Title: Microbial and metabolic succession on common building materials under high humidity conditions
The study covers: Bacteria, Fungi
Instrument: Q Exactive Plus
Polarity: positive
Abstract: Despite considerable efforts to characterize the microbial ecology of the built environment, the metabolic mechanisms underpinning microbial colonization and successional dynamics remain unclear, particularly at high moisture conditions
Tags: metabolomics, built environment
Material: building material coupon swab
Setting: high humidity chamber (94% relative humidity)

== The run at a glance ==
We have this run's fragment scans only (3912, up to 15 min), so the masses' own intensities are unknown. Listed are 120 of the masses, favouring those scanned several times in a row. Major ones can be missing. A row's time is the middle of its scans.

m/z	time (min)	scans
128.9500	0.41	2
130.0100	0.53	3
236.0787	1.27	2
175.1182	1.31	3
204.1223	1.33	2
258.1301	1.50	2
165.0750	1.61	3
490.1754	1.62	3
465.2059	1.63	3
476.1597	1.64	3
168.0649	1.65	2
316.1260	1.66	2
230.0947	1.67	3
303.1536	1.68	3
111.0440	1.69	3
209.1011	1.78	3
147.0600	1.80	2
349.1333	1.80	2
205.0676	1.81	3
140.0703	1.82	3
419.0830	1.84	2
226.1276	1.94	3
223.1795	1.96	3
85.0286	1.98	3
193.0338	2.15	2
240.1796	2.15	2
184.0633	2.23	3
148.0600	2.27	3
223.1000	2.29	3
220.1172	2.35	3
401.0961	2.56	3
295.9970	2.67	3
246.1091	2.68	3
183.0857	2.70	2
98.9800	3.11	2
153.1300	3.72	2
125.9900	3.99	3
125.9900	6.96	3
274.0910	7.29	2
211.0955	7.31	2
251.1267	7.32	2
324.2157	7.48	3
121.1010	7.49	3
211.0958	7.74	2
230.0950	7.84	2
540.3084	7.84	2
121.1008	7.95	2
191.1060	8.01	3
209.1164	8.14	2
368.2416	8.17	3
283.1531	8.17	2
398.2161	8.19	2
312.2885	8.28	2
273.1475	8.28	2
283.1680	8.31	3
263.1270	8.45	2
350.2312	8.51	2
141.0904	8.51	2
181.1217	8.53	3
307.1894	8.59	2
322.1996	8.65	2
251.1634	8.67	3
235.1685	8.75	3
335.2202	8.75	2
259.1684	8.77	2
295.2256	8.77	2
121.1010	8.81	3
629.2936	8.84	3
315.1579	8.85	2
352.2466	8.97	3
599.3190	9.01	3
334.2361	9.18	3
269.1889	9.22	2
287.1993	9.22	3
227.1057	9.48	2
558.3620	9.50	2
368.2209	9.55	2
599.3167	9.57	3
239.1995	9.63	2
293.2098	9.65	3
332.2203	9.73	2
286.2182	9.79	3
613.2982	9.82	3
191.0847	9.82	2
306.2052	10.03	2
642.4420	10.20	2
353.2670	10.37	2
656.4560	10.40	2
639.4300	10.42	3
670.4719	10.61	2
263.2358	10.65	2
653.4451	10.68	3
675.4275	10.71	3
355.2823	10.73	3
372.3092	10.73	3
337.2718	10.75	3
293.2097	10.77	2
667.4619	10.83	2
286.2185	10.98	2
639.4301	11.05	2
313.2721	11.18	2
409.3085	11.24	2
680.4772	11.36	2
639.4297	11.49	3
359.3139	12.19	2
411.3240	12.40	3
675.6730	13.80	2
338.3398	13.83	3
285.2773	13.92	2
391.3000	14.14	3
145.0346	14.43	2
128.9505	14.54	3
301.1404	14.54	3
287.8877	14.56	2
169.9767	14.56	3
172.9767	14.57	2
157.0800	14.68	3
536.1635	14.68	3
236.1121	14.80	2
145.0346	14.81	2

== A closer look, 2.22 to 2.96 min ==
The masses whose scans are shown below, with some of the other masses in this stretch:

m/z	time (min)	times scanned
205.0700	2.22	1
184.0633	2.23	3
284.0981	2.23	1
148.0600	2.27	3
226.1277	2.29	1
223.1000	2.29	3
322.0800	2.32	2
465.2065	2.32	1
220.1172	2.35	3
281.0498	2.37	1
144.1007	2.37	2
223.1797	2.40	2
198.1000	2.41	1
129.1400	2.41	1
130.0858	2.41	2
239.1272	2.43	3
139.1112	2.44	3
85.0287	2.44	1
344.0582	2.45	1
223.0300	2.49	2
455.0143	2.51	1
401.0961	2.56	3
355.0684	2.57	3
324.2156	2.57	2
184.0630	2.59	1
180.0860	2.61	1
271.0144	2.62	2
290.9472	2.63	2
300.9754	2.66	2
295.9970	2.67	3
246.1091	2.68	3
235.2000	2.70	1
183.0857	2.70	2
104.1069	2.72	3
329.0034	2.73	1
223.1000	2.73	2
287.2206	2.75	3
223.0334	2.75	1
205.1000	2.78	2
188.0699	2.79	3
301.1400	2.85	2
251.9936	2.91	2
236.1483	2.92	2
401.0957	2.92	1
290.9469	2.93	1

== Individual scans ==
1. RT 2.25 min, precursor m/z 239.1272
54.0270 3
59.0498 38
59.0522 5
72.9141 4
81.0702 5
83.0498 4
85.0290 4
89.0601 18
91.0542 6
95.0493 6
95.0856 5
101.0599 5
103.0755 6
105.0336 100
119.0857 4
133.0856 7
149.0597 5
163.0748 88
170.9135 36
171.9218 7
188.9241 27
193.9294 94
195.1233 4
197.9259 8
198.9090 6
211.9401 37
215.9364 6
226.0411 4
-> Ion C13H19O4+, likely [M+H]+ of C13H18O4; structure open. A better scan would help confirm this. Confidence 0.76.
Chance of each structure for C13H18O4 [M+H]+: 1-(2-hydroxypropoxy)propan-2-yl benzoate, CC(O)COCC(C)OC(=O)c1ccccc1 (8%); 2-(2-hydroxypropoxy)propyl benzoate, CC(O)COC(C)COC(=O)c1ccccc1 (3%); something else (89%)
Peaks: 59.0498 C3H7O+; 81.0702 C6H9+; 89.0601 C4H9O2+; 91.0542 C7H7+; 95.0493 C6H7O+; 95.0856 C7H11+; 101.0599 C5H9O2+; 103.0755 C5H11O2+; 105.0336 C7H5O+; 119.0857 C9H11+; 133.0856 C6H13O3+; 149.0597 C9H9O2+; 163.0748 C10H11O2+

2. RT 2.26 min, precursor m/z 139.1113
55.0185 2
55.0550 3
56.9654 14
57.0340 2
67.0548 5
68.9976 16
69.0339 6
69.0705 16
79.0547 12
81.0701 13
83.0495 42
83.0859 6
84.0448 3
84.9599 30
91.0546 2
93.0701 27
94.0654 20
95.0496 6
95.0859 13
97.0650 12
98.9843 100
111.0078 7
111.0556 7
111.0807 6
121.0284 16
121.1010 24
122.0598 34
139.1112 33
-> Ion C9H15O+, likely [M+H]+ of C9H14O; structure open. Some main peaks are unassigned, so the spectrum may be mixed.

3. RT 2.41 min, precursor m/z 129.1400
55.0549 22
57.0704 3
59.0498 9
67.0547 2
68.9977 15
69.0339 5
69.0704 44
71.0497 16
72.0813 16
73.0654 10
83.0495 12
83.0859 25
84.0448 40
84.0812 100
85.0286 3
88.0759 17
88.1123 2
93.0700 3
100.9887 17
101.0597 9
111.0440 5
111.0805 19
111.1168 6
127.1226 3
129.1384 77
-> Ion C7H17N2+, likely [M+H]+ of C7H16N2; structure open. Confidence 0.88.
Peaks: 55.0549 C4H7+; 69.0704 C5H9+; 72.0813 C4H10N+; 83.0859 C6H11+; 84.0812 C5H10N+; 129.1384 C7H17N2+ precursor

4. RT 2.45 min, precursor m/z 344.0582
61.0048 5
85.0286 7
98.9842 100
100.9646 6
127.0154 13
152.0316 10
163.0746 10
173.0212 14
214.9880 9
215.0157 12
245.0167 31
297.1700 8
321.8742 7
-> Ion C11H15NNaO10+, likely [M+Na]+ of C11H15NO10; structure open. Confidence 0.88.
Chance of each structure for C11H15NO10 [M+Na]+: NC(CCC(=O)OC(CC(=O)O)(CC(=O)O)C(=O)O)C(=O)O (7%); NC(CCC(=O)OC(C(=O)O)C(CC(=O)O)C(=O)O)C(=O)O (3%); O=C(O)CCC(NC(=O)C(O)(CC(=O)O)CC(=O)O)C(=O)O (3%); O=C(O)CCC(NC(=O)CC(O)(CC(=O)O)C(=O)O)C(=O)O (3%); something else (84%)
Peaks: 85.0286 C4H5O2+; 127.0154 C7H4NaO+; 152.0316 C5H7NNaO3+; 163.0746 C10H11O2+; 173.0212 C8H6NaO3+; 215.0157 C6H8NaO7+; 245.0167 C8H7NO8+•

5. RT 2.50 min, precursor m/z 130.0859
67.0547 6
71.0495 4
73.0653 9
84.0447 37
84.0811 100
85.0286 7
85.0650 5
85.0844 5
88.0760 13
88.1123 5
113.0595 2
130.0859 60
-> Ion C6H12NO2+, likely [M+H]+ of C6H11NO2; structure open. Confidence 0.81.
Chance of each structure for C6H11NO2 [M+H]+: 2-iminohexanoic acid, CCCCC(=N)C(=O)O (6%); vigabatrin, C=CC(N)CCC(=O)O (6%); 2-imino-3-methylpentanoic acid, CCC(C)C(=N)C(=O)O (5%); something else (83%)
Peaks: 67.0547 C5H7+; 73.0653 C4H9O+; 84.0447 C4H6NO+; 84.0811 C5H10N+; 85.0286 C4H5O2+; 85.0650 C5H9O+; 88.0760 C4H10NO+; 130.0859 C6H12NO2+ precursor

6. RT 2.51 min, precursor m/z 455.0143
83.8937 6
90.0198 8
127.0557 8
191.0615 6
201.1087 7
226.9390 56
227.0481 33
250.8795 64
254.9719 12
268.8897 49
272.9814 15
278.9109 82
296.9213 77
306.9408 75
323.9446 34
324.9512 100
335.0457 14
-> Likely inorganic or metal-containing ion. Confidence 0.80.

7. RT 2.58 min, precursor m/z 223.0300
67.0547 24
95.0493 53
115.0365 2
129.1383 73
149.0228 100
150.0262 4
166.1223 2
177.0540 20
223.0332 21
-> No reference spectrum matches. Formula: undetermined.

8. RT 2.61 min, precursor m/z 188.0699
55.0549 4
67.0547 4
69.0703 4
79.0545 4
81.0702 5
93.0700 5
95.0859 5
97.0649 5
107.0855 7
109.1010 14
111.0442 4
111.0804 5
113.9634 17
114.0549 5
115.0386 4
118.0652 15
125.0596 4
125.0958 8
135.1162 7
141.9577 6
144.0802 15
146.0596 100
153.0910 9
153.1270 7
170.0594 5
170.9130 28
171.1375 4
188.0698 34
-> Composition C11H10NO2+; not identified further. Confidence 1.00.
Peaks: 67.0547 C5H7+; 118.0652 C8H8N+; 144.0802 C10H10N+; 146.0596 C9H8NO+; 170.0594 C11H8NO+; 188.0698 C11H10NO2+ precursor

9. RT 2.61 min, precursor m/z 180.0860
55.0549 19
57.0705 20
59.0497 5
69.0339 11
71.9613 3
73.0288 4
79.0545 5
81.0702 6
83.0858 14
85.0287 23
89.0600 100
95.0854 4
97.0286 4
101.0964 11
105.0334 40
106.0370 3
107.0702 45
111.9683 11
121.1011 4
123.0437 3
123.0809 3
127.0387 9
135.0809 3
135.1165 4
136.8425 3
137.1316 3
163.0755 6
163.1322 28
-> Ion C6H14NO5+, likely [M+NH4]+ of C6H10O5; structure open. Confidence 0.78.
Peaks: 55.0549 C4H7+; 57.0705 C4H9+; 59.0497 C3H7O+; 69.0339 C4H5O+; 73.0288 C3H5O2+; 85.0287 C4H5O2+; 89.0600 C4H9O2+; 107.0702 C4H11O3+; 127.0387 C6H7O3+

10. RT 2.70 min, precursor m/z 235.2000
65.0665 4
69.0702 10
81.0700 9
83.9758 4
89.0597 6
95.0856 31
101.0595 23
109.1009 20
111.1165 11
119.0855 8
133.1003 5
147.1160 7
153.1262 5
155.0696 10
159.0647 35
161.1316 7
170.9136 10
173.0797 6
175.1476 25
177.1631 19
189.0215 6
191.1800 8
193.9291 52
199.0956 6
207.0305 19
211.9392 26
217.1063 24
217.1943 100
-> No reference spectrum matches. Formula: undetermined. Small ions: 89.0597 C4H9O2+.

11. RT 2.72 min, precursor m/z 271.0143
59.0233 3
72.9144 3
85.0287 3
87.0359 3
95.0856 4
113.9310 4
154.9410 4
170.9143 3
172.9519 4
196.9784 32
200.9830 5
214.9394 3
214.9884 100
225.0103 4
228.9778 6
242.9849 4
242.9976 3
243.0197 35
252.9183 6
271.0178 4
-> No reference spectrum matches. Ranked ion formulas (unconfirmed): C15H8ClO3+, score 0.12. Precursor loses CO to 243.0197.

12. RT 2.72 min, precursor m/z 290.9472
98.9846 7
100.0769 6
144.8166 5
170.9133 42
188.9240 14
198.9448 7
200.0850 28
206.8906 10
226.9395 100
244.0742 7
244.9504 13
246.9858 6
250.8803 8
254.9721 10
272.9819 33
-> Likely inorganic or metal-containing ion. Confidence 0.80.

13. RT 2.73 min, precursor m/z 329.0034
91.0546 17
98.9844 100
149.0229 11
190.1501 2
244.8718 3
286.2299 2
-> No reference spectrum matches. Ranked ion formulas (unconfirmed): C12H10O9P+, score 0.37. Small ions: 91.0546 C7H7+. Commonly read as 91.0546 (benzyl or tropylium), though other structures fit.

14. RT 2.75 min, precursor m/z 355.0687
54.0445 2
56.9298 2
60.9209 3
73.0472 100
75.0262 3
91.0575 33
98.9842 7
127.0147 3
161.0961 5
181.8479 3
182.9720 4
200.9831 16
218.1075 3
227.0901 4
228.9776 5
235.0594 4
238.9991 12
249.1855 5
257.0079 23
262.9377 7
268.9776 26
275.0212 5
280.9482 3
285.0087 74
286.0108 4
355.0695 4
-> Likely siloxane background ion. Confidence 0.95.

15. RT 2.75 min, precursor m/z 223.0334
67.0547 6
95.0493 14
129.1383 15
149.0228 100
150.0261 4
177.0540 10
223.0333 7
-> Composition C5H13NaO6P+; not identified further. Another ion of the same compound would help confirm this. Some main peaks are unassigned, so the spectrum may be mixed.

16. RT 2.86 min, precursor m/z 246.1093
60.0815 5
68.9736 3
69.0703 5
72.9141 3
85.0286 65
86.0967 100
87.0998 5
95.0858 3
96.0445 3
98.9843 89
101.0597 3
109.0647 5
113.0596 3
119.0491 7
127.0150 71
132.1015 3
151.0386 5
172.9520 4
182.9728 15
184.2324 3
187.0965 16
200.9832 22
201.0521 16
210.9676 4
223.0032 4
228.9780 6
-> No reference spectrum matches. Ranked ion formulas (unconfirmed): C7H21NO6P+, score 0.35. Precursor loses C2H7N to 201.0521. Small ions: 109.0647 C7H9O+, 86.0967 C5H12N+, 85.0286 C4H5O2+, 69.0703 C5H9+. Commonly read as 86.0967 (leucine or isoleucine immonium), 85.0286 (the acylcarnitine marker), though other structures fit.

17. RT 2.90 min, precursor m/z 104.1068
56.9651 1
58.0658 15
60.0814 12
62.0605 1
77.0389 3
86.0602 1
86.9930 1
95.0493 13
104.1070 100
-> Likely Choline, C[N+](C)(C)CCO (C5H14NO, [M]+). Confidence 0.73. Likely class: Organonitrogen compounds.
Chance of each structure for C5H14NO [M]+: Choline, C[N+](C)(C)CCO (73%); something else (27%)
Peaks: 58.0658 C3H8N+ dimethyliminium; 60.0814 C3H10N+ protonated trimethylamine; 62.0605 C2H8NO+; 104.1070 C5H14NO+ precursor

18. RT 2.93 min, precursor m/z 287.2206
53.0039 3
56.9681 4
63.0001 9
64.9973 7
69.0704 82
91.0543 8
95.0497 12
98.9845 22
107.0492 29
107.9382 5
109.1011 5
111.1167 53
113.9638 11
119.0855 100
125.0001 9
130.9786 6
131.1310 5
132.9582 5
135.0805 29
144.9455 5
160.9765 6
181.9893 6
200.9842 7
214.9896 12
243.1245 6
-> Likely 2,2,4-Trimethyl-1,3-pentadienol diisobutyrate, CC(C)C(=O)OCC(C)(C)C(OC(=O)C(C)C)C(C)C (C16H30O4, [M+H]+). Confidence 0.79.
Chance of each structure for C16H30O4 [M+H]+: 2,2,4-Trimethyl-1,3-pentadienol diisobutyrate, CC(C)C(=O)OCC(C)(C)C(OC(=O)C(C)C)C(C)C (79%); something else (21%)
Peaks: 69.0704 C5H9+; 91.0543 C7H7+; 95.0497 C6H7O+; 107.0492 C7H7O+; 109.1011 C8H13+; 111.1167 C8H15+; 119.0855 C9H11+; 135.0805 C9H11O+

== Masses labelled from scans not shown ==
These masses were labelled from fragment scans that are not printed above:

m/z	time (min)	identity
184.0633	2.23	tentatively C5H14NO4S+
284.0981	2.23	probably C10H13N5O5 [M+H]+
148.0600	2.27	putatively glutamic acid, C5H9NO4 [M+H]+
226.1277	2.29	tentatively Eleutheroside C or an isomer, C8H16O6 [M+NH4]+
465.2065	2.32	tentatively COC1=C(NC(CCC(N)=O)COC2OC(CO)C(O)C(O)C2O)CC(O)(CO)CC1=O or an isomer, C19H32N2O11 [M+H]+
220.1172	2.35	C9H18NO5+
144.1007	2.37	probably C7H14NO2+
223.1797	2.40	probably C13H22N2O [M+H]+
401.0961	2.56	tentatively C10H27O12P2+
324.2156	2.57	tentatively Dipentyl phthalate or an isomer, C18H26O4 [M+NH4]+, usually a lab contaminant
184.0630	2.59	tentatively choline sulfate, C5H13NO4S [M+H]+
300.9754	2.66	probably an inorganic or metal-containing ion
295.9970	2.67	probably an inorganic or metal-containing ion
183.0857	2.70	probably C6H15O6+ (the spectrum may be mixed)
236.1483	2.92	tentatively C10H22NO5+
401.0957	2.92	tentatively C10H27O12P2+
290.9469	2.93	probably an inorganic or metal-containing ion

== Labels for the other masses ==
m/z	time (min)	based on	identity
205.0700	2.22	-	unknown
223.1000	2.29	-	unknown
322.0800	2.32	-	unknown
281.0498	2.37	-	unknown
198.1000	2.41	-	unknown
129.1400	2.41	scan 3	probably C7H16N2 [M+H]+
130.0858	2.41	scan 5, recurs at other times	probably C6H11NO2 [M+H]+ (perhaps background, or a peak's tail)
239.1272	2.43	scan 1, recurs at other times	probably C13H18O4 [M+H]+ (perhaps background, or a peak's tail)
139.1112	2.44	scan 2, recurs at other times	probably C9H14O [M+H]+ (the spectrum may be mixed) (perhaps background, or a peak's tail)
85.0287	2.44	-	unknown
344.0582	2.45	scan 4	probably C11H15NO10 [M+Na]+
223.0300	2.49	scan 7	unknown
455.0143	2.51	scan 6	probably an inorganic or metal-containing ion
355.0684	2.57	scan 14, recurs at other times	probably a siloxane background ion (perhaps background, or a peak's tail)
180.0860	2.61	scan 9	probably C6H10O5 [M+NH4]+
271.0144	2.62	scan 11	unknown
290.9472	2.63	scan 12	probably an inorganic or metal-containing ion
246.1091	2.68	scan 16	unknown
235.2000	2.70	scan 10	unknown
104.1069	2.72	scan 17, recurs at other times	likely Choline, C5H14NO [M]+ (perhaps background, or a peak's tail)
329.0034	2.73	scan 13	unknown
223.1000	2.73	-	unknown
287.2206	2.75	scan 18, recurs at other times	likely 2,2,4-Trimethyl-1,3-pentadienol diisobutyrate, C16H30O4 [M+H]+, usually a lab contaminant (perhaps background, or a peak's tail)
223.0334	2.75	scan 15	probably C5H13NaO6P+ (the spectrum may be mixed)
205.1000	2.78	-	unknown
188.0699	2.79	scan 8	C11H10NO2+
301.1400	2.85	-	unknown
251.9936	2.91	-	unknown